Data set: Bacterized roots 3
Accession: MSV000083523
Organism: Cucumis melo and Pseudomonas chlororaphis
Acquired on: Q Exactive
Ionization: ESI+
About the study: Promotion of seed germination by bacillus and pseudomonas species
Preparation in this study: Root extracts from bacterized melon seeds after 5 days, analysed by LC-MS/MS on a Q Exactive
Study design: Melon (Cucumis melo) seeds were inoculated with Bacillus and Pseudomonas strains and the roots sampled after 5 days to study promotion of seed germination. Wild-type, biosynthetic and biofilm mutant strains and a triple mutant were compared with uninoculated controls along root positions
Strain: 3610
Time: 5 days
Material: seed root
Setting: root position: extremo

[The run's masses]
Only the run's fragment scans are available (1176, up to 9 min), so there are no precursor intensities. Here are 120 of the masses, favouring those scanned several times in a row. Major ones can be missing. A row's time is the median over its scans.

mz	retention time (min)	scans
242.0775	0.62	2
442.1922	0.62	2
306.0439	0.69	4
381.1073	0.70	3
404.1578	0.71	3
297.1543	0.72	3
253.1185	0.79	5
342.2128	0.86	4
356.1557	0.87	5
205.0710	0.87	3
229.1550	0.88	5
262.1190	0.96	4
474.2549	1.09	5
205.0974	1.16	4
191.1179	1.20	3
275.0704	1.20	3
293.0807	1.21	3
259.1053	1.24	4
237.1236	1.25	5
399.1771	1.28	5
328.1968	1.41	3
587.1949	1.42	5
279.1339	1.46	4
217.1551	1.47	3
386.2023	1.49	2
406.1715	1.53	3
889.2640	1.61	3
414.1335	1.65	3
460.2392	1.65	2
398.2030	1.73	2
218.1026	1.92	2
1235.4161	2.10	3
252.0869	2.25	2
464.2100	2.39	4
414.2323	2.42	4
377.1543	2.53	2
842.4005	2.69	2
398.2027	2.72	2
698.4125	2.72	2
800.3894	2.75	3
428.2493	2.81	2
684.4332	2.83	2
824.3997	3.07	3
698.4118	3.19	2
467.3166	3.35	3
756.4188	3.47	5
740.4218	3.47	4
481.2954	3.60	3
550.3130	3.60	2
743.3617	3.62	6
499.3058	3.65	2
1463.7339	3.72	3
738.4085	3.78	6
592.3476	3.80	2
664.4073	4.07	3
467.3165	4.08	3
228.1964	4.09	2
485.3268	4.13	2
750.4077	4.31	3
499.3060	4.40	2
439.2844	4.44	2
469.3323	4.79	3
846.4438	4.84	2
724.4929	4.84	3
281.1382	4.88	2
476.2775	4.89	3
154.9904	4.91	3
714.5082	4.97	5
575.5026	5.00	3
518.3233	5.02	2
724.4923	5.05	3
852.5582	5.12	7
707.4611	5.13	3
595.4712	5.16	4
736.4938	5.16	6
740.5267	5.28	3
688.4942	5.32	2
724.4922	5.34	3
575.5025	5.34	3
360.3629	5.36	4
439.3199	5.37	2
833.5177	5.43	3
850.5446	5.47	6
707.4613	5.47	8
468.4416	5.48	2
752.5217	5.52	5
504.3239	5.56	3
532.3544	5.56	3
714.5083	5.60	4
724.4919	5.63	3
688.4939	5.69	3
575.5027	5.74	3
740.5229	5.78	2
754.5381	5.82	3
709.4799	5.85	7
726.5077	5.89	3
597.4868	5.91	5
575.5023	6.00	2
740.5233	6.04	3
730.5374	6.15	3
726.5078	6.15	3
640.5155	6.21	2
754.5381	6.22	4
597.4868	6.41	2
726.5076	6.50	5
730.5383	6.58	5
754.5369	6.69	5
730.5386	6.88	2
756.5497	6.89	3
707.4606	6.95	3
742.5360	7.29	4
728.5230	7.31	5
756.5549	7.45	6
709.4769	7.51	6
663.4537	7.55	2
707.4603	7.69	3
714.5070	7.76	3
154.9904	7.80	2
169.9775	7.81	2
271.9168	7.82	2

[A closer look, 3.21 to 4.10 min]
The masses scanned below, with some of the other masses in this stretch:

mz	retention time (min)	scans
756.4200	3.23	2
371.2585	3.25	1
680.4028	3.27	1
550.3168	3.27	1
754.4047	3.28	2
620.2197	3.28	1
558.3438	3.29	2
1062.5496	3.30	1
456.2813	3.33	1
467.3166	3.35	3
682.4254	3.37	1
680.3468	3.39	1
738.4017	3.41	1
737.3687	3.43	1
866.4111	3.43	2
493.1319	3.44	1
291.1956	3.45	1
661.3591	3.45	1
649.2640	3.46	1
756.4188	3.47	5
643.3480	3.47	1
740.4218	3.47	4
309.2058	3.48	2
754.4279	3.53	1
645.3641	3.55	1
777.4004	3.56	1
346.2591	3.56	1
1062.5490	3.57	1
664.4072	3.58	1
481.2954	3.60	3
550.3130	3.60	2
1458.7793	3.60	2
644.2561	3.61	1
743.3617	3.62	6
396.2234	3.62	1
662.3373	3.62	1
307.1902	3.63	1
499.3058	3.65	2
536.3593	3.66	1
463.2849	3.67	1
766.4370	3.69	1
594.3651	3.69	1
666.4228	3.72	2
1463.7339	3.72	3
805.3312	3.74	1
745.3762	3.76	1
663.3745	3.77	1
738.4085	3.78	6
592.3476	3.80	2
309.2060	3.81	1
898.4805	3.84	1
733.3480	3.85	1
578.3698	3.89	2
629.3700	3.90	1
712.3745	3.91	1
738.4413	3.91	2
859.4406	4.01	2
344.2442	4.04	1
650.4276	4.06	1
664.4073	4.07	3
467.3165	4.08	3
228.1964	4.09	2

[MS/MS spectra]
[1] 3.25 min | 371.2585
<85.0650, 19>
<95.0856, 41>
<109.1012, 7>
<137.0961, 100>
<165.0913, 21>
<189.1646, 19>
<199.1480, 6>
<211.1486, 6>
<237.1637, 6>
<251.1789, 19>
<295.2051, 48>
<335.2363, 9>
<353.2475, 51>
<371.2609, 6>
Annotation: The ion is C24H35O3+.
Assigned peaks:
m/z 85.0650 C5H9O+
m/z 95.0856 C7H11+
m/z 109.1012 C8H13+
m/z 137.0961 C9H13O+
m/z 165.0913 C10H13O2+
m/z 189.1646 C14H21+ (C10H14O3 lost)
m/z 199.1480 C15H19+ (C9H16O3 lost)
m/z 211.1486 C16H19+ (C8H16O3 lost)
m/z 237.1637 C18H21+ (C6H14O3 lost)
m/z 251.1789 C19H23+ (C5H12O3 lost)
m/z 295.2051 C21H27O+ (C3H8O2 lost)
m/z 335.2363 C24H31O+ (2 H2O lost)
m/z 353.2475 C24H33O2+ (H2O lost)
m/z 371.2609 C24H35O3+ (precursor)

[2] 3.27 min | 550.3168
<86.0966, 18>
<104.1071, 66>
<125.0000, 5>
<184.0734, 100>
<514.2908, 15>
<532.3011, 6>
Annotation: The ion is C26H49NO9P+. Likely class: Glycerophospholipids.
Assigned peaks:
m/z 86.0966 C5H12N+
m/z 104.1071 C5H14NO+
m/z 125.0000 C2H6O4P+
m/z 184.0734 C5H15NO4P+
m/z 514.2908 C26H45NO7P+ (2 H2O lost)

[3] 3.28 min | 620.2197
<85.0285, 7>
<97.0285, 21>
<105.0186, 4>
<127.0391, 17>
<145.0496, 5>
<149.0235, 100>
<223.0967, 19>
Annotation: Best ion formula, uncertain: C26H38NO16+.
Assigned peaks:
m/z 85.0285 C4H5O2+
m/z 97.0285 C5H5O2+
m/z 105.0186 C3H5O4+
m/z 127.0391 C6H7O3+
m/z 145.0496 C6H9O4+
m/z 149.0235 C8H5O3+
m/z 223.0967 C12H15O4+

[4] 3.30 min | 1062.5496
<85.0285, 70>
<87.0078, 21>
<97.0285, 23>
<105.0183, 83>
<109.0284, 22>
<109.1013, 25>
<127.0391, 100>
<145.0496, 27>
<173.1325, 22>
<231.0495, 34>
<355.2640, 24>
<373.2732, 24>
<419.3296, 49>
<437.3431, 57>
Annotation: Likely formula C51H80O22 ([M+NH4]+, ion C51H84NO22+).
Assigned peaks:
m/z 85.0285 C4H5O2+
m/z 87.0078 C3H3O3+
m/z 97.0285 C5H5O2+
m/z 105.0183 C3H5O4+
m/z 109.0284 C6H5O2+
m/z 109.1013 C8H13+
m/z 127.0391 C6H7O3+
m/z 145.0496 C6H9O4+
m/z 173.1325 C13H17+
m/z 231.0495 C9H11O7+
m/z 355.2640 C24H35O2+
m/z 373.2732 C24H37O3+
m/z 419.3296 C30H43O+
m/z 437.3431 C30H45O2+

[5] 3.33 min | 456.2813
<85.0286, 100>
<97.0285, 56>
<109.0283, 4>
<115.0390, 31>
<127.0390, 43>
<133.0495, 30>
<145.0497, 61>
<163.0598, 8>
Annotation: Tentatively CCCCCCCCOC1OC(COC2OC(C)C(O)C(O)C2O)C(O)C(O)C1O or a related isomer (C20H38O10, [M+NH4]+). Likely class: Fatty Acyls.
Assigned peaks:
m/z 85.0286 C4H5O2+
m/z 97.0285 C5H5O2+
m/z 109.0283 C6H5O2+
m/z 115.0390 C5H7O3+
m/z 127.0390 C6H7O3+
m/z 133.0495 C5H9O4+
m/z 145.0497 C6H9O4+
m/z 163.0598 C6H11O5+

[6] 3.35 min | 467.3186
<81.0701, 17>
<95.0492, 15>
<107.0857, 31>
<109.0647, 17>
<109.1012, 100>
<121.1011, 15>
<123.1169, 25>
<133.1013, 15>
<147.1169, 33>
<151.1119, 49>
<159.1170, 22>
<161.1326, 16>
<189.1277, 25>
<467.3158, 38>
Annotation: The ion is C30H43O4+.
Assigned peaks:
m/z 81.0701 C6H9+
m/z 95.0492 C6H7O+
m/z 107.0857 C8H11+
m/z 109.0647 C7H9O+
m/z 109.1012 C8H13+
m/z 121.1011 C9H13+
m/z 123.1169 C9H15+
m/z 133.1013 C10H13+
m/z 147.1169 C11H15+
m/z 151.1119 C10H15O+
m/z 159.1170 C12H15+
m/z 161.1326 C12H17+
m/z 189.1277 C13H17O+
m/z 467.3158 C30H43O4+ (precursor)

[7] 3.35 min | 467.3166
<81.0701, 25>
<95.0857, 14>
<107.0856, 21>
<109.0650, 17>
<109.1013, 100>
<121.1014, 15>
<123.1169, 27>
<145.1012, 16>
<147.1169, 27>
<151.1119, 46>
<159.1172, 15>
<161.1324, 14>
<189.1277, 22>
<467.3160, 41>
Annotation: The ion is C30H43O4+.
Assigned peaks:
m/z 81.0701 C6H9+
m/z 95.0857 C7H11+
m/z 107.0856 C8H11+
m/z 109.0650 C7H9O+
m/z 109.1013 C8H13+
m/z 121.1014 C9H13+
m/z 123.1169 C9H15+
m/z 145.1012 C11H13+
m/z 147.1169 C11H15+
m/z 151.1119 C10H15O+
m/z 159.1172 C12H15+
m/z 161.1324 C12H17+
m/z 189.1277 C13H17O+
m/z 467.3160 C30H43O4+ (precursor)

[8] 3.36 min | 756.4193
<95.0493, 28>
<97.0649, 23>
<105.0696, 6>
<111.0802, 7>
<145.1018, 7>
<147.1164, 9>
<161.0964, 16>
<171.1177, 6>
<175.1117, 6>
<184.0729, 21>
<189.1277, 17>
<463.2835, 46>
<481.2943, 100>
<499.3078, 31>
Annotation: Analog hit: Cucurbitacin B 2-O-beta-D-glucoside | CC(=O)OC(C)(C)C=CC(=O)C(C)(O)C1C(O)CC2(C)C3CC=C4C(CC(OC5OC(CO)C(O)C(O)C5O)C(=O)C4(C)C)C3(C)C(=O)CC12C | [M+NH4]+ | delta +18.0106 | +H2O. (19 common, 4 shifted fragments) Ion formula C38H62NO14+. The scaffold is a hypothesis.
Assigned peaks:
m/z 95.0493 C6H7O+
m/z 97.0649 C6H9O+
m/z 105.0696 C8H9+
m/z 111.0802 C7H11O+
m/z 145.1018 C11H13+
m/z 147.1164 C11H15+
m/z 161.0964 C11H13O+
m/z 171.1177 C13H15+
m/z 175.1117 C12H15O+
m/z 189.1277 C13H17O+
m/z 499.3078 C30H43O6+

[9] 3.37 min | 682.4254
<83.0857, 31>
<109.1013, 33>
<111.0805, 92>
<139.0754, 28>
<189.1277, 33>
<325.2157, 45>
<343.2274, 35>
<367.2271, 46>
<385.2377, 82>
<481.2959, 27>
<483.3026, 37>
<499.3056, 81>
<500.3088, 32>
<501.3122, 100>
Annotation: By mass alone: 111.0805 C7H11O+, 109.1013 C8H13+, 83.0857 C6H11+. No formula scored well. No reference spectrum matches.

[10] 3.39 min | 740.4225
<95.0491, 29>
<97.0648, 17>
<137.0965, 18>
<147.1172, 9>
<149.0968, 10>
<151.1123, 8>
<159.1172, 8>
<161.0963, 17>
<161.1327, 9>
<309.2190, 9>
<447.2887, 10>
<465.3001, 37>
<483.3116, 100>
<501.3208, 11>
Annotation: Likely formula C38H58O13 ([M+NH4]+, ion C38H62NO13+).
Candidates for C38H58O13 [M+NH4]+, with the chance of each:
CC(=O)OC(C)(C)C=CC(=O)C(C)(O)C1C(O)CC2(C)C3CC=C4C(CC(OC5OC(CO)C(O)C(O)C5O)C(O)C4(C)C)C3(C)C(=O)CC12C: 20%
something else: 80%
Assigned peaks:
m/z 95.0491 C6H7O+
m/z 97.0648 C6H9O+
m/z 137.0965 C9H13O+
m/z 147.1172 C11H15+
m/z 149.0968 C10H13O+
m/z 151.1123 C10H15O+
m/z 159.1172 C12H15+
m/z 161.0963 C11H13O+
m/z 161.1327 C12H17+
m/z 483.3116 C30H43O5+
m/z 501.3208 C30H45O6+

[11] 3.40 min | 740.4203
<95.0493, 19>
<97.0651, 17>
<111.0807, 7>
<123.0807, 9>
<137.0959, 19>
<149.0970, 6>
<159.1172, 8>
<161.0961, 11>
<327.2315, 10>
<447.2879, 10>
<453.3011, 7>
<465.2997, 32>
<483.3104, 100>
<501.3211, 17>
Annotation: Likely formula C38H58O13 ([M+NH4]+, ion C38H62NO13+). Likely class: Steroids and steroid derivatives.
Candidates for C38H58O13 [M+NH4]+, with the chance of each:
CC(=O)OC(C)(C)C=CC(=O)C(C)(O)C1C(O)CC2(C)C3CC=C4C(CC(OC5OC(CO)C(O)C(O)C5O)C(O)C4(C)C)C3(C)C(=O)CC12C: 20%
something else: 80%
Assigned peaks:
m/z 95.0493 C6H7O+
m/z 97.0651 C6H9O+
m/z 111.0807 C7H11O+
m/z 123.0807 C8H11O+
m/z 137.0959 C9H13O+
m/z 149.0970 C10H13O+
m/z 159.1172 C12H15+
m/z 161.0961 C11H13O+
m/z 327.2315 C22H31O2+
m/z 453.3011 C29H41O4+
m/z 483.3104 C30H43O5+
m/z 501.3211 C30H45O6+

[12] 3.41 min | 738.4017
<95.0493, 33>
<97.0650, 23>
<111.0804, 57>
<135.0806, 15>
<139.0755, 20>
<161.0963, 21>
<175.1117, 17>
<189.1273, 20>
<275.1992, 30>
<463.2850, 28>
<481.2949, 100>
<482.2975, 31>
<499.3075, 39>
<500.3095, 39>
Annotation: Tentatively Cucurbitacin B 2-O-beta-D-glucoside, CC(=O)OC(C)(C)C=CC(=O)C(C)(O)C1C(O)CC2(C)C3CC=C4C(CC(OC5OC(CO)C(O)C(O)C5O)C(=O)C4(C)C)C3(C)C(=O)CC12C or a related isomer (C38H56O13, [M+NH4]+). Likely class: Steroids and steroid derivatives.
Assigned peaks:
m/z 95.0493 C6H7O+
m/z 97.0650 C6H9O+
m/z 111.0804 C7H11O+
m/z 135.0806 C9H11O+
m/z 139.0755 C8H11O2+
m/z 161.0963 C11H13O+
m/z 175.1117 C12H15O+
m/z 189.1273 C13H17O+
m/z 481.2949 C30H41O5+
m/z 499.3075 C30H43O6+

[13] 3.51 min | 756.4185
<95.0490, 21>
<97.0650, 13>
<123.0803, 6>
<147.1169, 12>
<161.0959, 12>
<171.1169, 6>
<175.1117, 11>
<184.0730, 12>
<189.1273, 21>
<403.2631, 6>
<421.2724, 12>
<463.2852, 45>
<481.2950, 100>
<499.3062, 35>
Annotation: Level 3: related to the [M+NH4]+ ion of Cucurbitacin B 2-O-beta-D-glucoside, CC(=O)OC(C)(C)C=CC(=O)C(C)(O)C1C(O)CC2(C)C3CC=C4C(CC(OC5OC(CO)C(O)C(O)C5O)C(=O)C4(C)C)C3(C)C(=O)CC12C, with +H2O (+18.0106 Da). 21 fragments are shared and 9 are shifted. That gives C38H62NO14+. The formula is firmer than the structure.
Assigned peaks:
m/z 95.0490 C6H7O+
m/z 97.0650 C6H9O+
m/z 123.0803 C8H11O+
m/z 147.1169 C11H15+
m/z 161.0959 C11H13O+
m/z 171.1169 C13H15+
m/z 175.1117 C12H15O+
m/z 189.1273 C13H17O+
m/z 499.3062 C30H43O6+

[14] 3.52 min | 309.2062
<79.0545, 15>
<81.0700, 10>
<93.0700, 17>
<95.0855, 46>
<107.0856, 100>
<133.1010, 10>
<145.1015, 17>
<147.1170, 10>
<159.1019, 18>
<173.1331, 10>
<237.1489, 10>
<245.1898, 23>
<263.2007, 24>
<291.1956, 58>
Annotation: The ion is C18H29O4+.
Assigned peaks:
m/z 79.0545 C6H7+
m/z 81.0700 C6H9+
m/z 93.0700 C7H9+
m/z 95.0855 C7H11+
m/z 107.0856 C8H11+
m/z 133.1010 C10H13+ (C8H16O4 lost)
m/z 145.1015 C11H13+ (C7H16O4 lost)
m/z 147.1170 C11H15+ (C7H14O4 lost)
m/z 159.1019 C8H15O3+ (C10H14O lost)
m/z 173.1331 C13H17+ (C5H12O4 lost)
m/z 237.1489 C14H21O3+ (C4H8O lost)
m/z 245.1898 C17H25O+ (CH2O2 + H2O lost)
m/z 263.2007 C17H27O2+ (CH2O2 lost)
m/z 291.1956 C18H27O3+ (H2O lost)

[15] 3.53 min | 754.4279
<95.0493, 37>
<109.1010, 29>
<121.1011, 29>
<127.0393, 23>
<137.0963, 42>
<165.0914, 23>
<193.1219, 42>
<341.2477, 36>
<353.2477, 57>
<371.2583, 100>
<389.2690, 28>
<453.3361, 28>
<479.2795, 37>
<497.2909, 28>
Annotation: By mass alone: 137.0963 C9H13O+, 127.0393 C6H7O3+, 121.1011 C9H13+, 109.1010 C8H13+, 95.0493 C6H7O+. Formula candidates: C39H65NO11P+, score 0.10. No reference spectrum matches.

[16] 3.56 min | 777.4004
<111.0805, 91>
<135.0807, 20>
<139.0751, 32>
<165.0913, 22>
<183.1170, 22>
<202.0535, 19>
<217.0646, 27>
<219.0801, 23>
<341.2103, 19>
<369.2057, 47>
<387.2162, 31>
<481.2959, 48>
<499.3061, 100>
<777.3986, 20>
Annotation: By mass alone: 135.0807 C9H11O+, 111.0805 C7H11O+. No formula scored well. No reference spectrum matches.

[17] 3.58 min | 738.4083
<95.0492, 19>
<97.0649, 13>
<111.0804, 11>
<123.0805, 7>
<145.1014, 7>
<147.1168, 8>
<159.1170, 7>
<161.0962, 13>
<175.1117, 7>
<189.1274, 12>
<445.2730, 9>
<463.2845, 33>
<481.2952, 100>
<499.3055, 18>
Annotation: C38H56O13, [M+NH4]+: Cucurbitacin B 2-O-beta-D-glucoside or an isomer (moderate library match). OC(C)(C(=O)C=CC(C)(C)OC(C)=O)C1C(O)CC2(C)C3CC=C4C(CC(OC5OC(CO)C(O)C(O)C5O)C(=O)C4(C)C)C3(C)C(=O)CC12C.
Assigned peaks:
m/z 95.0492 C6H7O+
m/z 97.0649 C6H9O+
m/z 111.0804 C7H11O+
m/z 123.0805 C8H11O+
m/z 145.1014 C11H13+
m/z 147.1168 C11H15+
m/z 159.1170 C12H15+
m/z 161.0962 C11H13O+
m/z 175.1117 C12H15O+
m/z 189.1274 C13H17O+
m/z 481.2952 C30H41O5+

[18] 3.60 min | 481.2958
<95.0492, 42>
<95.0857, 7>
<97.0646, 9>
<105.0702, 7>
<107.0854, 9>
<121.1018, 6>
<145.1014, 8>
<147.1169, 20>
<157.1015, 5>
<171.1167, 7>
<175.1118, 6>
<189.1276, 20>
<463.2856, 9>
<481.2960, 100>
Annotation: The ion is C30H41O5+. Likely class: Steroids and steroid derivatives.
Assigned peaks:
m/z 95.0492 C6H7O+
m/z 95.0857 C7H11+
m/z 97.0646 C6H9O+
m/z 105.0702 C8H9+
m/z 107.0854 C8H11+
m/z 121.1018 C9H13+
m/z 145.1014 C11H13+
m/z 147.1169 C11H15+
m/z 157.1015 C12H13+
m/z 171.1167 C13H15+
m/z 175.1118 C12H15O+
m/z 189.1276 C13H17O+
m/z 463.2856 C30H39O4+ (H2O lost)
m/z 481.2960 C30H41O5+ (precursor)

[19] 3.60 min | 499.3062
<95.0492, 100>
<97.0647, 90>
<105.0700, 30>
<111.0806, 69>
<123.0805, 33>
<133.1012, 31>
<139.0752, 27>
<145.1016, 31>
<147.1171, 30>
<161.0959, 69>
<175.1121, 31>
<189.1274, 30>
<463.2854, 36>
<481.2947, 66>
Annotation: The ion is C30H43O6+. Likely class: Steroids and steroid derivatives.
Assigned peaks:
m/z 95.0492 C6H7O+
m/z 97.0647 C6H9O+
m/z 105.0700 C8H9+
m/z 111.0806 C7H11O+
m/z 123.0805 C8H11O+
m/z 133.1012 C10H13+
m/z 139.0752 C8H11O2+
m/z 145.1016 C11H13+
m/z 147.1171 C11H15+
m/z 161.0959 C11H13O+
m/z 175.1121 C12H15O+
m/z 189.1274 C13H17O+
m/z 463.2854 C30H39O4+ (2 H2O lost)
m/z 481.2947 C30H41O5+ (H2O lost)

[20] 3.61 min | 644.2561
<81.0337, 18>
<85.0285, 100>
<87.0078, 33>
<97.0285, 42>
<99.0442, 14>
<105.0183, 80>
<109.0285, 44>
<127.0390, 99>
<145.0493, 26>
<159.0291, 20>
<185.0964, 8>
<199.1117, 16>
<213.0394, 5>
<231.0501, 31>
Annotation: Likely formula C29H38O15 ([M+NH4]+, ion C29H42NO15+).
Assigned peaks:
m/z 81.0337 C5H5O+
m/z 85.0285 C4H5O2+
m/z 87.0078 C3H3O3+
m/z 97.0285 C5H5O2+
m/z 99.0442 C5H7O2+
m/z 105.0183 C3H5O4+
m/z 109.0285 C6H5O2+
m/z 127.0390 C6H7O3+
m/z 145.0493 C6H9O4+
m/z 159.0291 C6H7O5+
m/z 185.0964 C13H13O+
m/z 199.1117 C14H15O+
m/z 213.0394 C9H9O6+
m/z 231.0501 C9H11O7+

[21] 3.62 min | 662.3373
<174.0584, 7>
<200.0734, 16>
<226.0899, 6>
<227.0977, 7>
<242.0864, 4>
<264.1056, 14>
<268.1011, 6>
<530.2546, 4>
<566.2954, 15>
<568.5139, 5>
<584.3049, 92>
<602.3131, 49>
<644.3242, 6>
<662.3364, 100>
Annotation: Best ion formula, uncertain: C35H52NO9S+.
Assigned peaks:
m/z 174.0584 C7H12NO2S+
m/z 200.0734 C9H14NO2S+
m/z 226.0899 C11H16NO2S+
m/z 242.0864 C7H16NO8+
m/z 264.1056 C14H18NO2S+
m/z 268.1011 C13H18NO3S+
m/z 530.2546 C32H36NO6+
m/z 566.2954 C33H44NO5S+
m/z 584.3049 C33H46NO6S+ (C2H6O3 lost)
m/z 602.3131 C33H48NO7S+ (C2H4O2 lost)
m/z 644.3242 C35H50NO8S+ (H2O lost)
m/z 662.3364 C35H52NO9S+ (precursor)

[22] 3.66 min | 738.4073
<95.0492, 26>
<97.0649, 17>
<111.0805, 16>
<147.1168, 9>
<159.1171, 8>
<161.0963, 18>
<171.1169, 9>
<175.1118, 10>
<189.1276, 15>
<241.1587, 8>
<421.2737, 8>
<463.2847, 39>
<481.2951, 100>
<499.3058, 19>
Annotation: [M+NH4]+, C38H56O13, CC(=O)OC(C)(C)C=CC(=O)C(C)(O)C1C(O)CC2(C)C3CC=C4C(CC(OC5OC(CO)C(O)C(O)C5O)C(=O)C4(C)C)C3(C)C(=O)CC12C, Cucurbitacin B 2-O-beta-D-glucoside [level 2] No standard was run, so an isomer is possible. Compound class: Steroids and steroid derivatives.
Assigned peaks:
m/z 95.0492 C6H7O+
m/z 97.0649 C6H9O+
m/z 111.0805 C7H11O+
m/z 147.1168 C11H15+
m/z 159.1171 C12H15+
m/z 161.0963 C11H13O+
m/z 171.1169 C13H15+
m/z 175.1118 C12H15O+
m/z 189.1276 C13H17O+
m/z 241.1587 C17H21O+
m/z 421.2737 C28H37O3+
m/z 481.2951 C30H41O5+

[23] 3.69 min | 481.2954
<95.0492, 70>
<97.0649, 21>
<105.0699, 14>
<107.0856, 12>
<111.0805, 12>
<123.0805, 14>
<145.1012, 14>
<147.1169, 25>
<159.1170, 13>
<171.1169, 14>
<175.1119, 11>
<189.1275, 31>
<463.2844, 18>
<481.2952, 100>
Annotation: The ion is C30H41O5+. Likely class: Steroids and steroid derivatives.
Assigned peaks:
m/z 95.0492 C6H7O+
m/z 97.0649 C6H9O+
m/z 105.0699 C8H9+
m/z 107.0856 C8H11+
m/z 111.0805 C7H11O+
m/z 123.0805 C8H11O+
m/z 145.1012 C11H13+
m/z 147.1169 C11H15+
m/z 159.1170 C12H15+
m/z 171.1169 C13H15+
m/z 175.1119 C12H15O+
m/z 189.1275 C13H17O+
m/z 463.2844 C30H39O4+ (H2O lost)
m/z 481.2952 C30H41O5+ (precursor)

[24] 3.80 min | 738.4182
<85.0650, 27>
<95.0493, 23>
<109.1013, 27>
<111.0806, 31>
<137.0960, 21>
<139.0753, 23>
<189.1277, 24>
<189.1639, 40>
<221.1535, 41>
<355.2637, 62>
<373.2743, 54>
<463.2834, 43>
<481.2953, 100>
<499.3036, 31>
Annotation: By mass alone: 137.0960 C9H13O+, 111.0806 C7H11O+, 109.1013 C8H13+, 95.0493 C6H7O+, 85.0650 C5H9O+. Formula candidates: C35H65NO13P+, score 0.12. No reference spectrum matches.

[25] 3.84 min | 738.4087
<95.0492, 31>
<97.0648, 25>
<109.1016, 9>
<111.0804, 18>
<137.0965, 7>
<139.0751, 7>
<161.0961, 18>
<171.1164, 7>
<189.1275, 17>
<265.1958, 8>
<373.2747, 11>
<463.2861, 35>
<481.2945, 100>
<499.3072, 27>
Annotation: Tentative: Cucurbitacin B 2-O-beta-D-glucoside (C38H56O13, [M+NH4]+), CC(=O)OC(C)(C)C=CC(=O)C(C)(O)C1C(O)CC2(C)C3CC=C4C(CC(OC5OC(CO)C(O)C(O)C5O)C(=O)C4(C)C)C3(C)C(=O)CC12C, or a close isomer.
Assigned peaks:
m/z 95.0492 C6H7O+
m/z 97.0648 C6H9O+
m/z 109.1016 C8H13+
m/z 111.0804 C7H11O+
m/z 137.0965 C9H13O+
m/z 139.0751 C8H11O2+
m/z 161.0961 C11H13O+
m/z 171.1164 C13H15+
m/z 189.1275 C13H17O+
m/z 481.2945 C30H41O5+
m/z 499.3072 C30H43O6+

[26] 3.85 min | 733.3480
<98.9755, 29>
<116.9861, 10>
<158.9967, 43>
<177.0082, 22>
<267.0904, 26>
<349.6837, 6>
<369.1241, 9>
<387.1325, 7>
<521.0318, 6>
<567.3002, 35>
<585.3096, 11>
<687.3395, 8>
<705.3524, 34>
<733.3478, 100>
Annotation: Neutral losses: CO to 705.3524. Formula candidates: C35H59O12P2+, score 0.12. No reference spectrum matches.

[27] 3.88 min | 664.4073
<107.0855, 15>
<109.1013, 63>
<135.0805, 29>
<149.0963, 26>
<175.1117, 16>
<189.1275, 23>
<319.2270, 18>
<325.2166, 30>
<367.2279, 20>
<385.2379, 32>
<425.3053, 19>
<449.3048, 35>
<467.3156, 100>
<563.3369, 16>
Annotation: Likely formula C36H54O10 ([M+NH4]+, ion C36H58NO10+). Likely class: Steroids and steroid derivatives.
Candidates for C36H54O10 [M+NH4]+, with the chance of each:
CC(C)=CC1CC(C)(O)C2C(CC3(C)C4CC=C5C(CC(OC6OC(CO)C(O)C(O)C6O)C(=O)C5(C)C)C4(C)C(=O)CC23C)O1 (in silico): 12%
something else: 88%
Assigned peaks:
m/z 107.0855 C8H11+
m/z 109.1013 C8H13+
m/z 135.0805 C9H11O+
m/z 149.0963 C10H13O+
m/z 175.1117 C12H15O+
m/z 189.1275 C13H17O+
m/z 319.2270 C20H31O3+
m/z 325.2166 C22H29O2+
m/z 367.2279 C24H31O3+
m/z 385.2379 C24H33O4+
m/z 425.3053 C28H41O3+
m/z 467.3156 C30H43O4+ (C6H15NO6 lost)
m/z 563.3369 C35H47O6+

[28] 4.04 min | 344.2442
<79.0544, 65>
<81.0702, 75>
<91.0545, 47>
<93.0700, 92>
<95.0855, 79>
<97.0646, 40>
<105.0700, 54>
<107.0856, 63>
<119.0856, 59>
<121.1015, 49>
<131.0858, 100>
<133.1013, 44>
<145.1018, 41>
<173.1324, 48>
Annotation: Likely formula C18H30O5 ([M+NH4]+, ion C18H34NO5+).
Assigned peaks:
m/z 79.0544 C6H7+
m/z 81.0702 C6H9+
m/z 91.0545 C7H7+
m/z 93.0700 C7H9+
m/z 95.0855 C7H11+
m/z 97.0646 C6H9O+
m/z 105.0700 C8H9+
m/z 107.0856 C8H11+
m/z 119.0856 C9H11+
m/z 121.1015 C9H13+
m/z 131.0858 C10H11+
m/z 133.1013 C10H13+
m/z 145.1018 C11H13+
m/z 173.1324 C13H17+

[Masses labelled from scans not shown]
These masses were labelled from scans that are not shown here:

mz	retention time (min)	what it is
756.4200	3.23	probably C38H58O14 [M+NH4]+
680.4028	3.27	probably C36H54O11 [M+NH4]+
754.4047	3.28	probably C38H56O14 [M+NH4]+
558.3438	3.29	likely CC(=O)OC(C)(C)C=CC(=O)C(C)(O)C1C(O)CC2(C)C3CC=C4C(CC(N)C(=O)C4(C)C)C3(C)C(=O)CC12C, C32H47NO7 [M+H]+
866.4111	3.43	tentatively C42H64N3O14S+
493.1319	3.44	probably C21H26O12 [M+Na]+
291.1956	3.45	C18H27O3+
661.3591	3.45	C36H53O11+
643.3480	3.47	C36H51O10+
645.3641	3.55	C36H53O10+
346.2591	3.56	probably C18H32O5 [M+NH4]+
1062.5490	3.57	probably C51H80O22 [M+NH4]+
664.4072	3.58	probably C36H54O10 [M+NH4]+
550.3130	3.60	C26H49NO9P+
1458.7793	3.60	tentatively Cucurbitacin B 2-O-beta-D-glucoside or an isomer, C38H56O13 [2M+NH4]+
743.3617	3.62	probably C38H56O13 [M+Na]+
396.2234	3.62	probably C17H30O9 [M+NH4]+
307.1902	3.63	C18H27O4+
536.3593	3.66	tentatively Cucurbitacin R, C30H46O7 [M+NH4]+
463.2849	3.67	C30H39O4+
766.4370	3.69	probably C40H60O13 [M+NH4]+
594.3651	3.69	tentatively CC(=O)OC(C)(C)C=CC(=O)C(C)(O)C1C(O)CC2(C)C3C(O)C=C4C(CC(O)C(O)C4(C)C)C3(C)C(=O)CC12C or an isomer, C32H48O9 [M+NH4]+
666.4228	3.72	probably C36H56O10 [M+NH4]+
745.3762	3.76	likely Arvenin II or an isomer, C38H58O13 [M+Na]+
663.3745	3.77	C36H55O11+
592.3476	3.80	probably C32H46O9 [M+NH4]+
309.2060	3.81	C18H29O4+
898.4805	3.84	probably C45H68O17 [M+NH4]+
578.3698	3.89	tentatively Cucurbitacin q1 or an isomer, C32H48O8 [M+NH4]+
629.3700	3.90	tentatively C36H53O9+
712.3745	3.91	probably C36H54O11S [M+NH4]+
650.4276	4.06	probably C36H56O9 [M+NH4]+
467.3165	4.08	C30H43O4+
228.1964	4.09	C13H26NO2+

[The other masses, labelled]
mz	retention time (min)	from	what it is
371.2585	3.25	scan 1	C24H35O3+
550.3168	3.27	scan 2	C26H49NO9P+
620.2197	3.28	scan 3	tentatively C26H38NO16+
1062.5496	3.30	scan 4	probably C51H80O22 [M+NH4]+
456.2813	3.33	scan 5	tentatively CCCCCCCCOC1OC(COC2OC(C)C(O)C(O)C2O)C(O)C(O)C1O or an isomer, C20H38O10 [M+NH4]+
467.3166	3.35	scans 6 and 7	C30H43O4+
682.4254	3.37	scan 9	unlabelled
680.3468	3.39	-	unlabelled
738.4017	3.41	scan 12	tentatively Cucurbitacin B 2-O-beta-D-glucoside or an isomer, C38H56O13 [M+NH4]+
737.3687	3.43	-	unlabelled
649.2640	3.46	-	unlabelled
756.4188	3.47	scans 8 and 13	C38H62NO14+
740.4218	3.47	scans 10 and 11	probably C38H58O13 [M+NH4]+
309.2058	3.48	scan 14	C18H29O4+
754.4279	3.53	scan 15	unlabelled
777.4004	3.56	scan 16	unlabelled
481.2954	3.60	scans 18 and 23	C30H41O5+
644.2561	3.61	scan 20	probably C29H38O15 [M+NH4]+
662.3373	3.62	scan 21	tentatively C35H52NO9S+
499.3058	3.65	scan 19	C30H43O6+
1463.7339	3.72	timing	probably [2M+Na]+ of the molecule that gives 738.4085 (putatively Cucurbitacin B 2-O-beta-D-glucoside or an isomer)
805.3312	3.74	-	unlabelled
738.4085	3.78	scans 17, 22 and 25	putatively Cucurbitacin B 2-O-beta-D-glucoside or an isomer, C38H56O13 [M+NH4]+
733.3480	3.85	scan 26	unlabelled
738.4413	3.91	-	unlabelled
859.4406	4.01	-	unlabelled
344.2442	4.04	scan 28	probably C18H30O5 [M+NH4]+
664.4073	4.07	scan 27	probably C36H54O10 [M+NH4]+

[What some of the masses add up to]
- At 3.78 min, 2 masses probably come from one molecule, putatively Cucurbitacin B 2-O-beta-D-glucoside or an isomer (C38H56O13): 738.4085 [M+NH4]+ and 1463.7339 [2M+Na]+.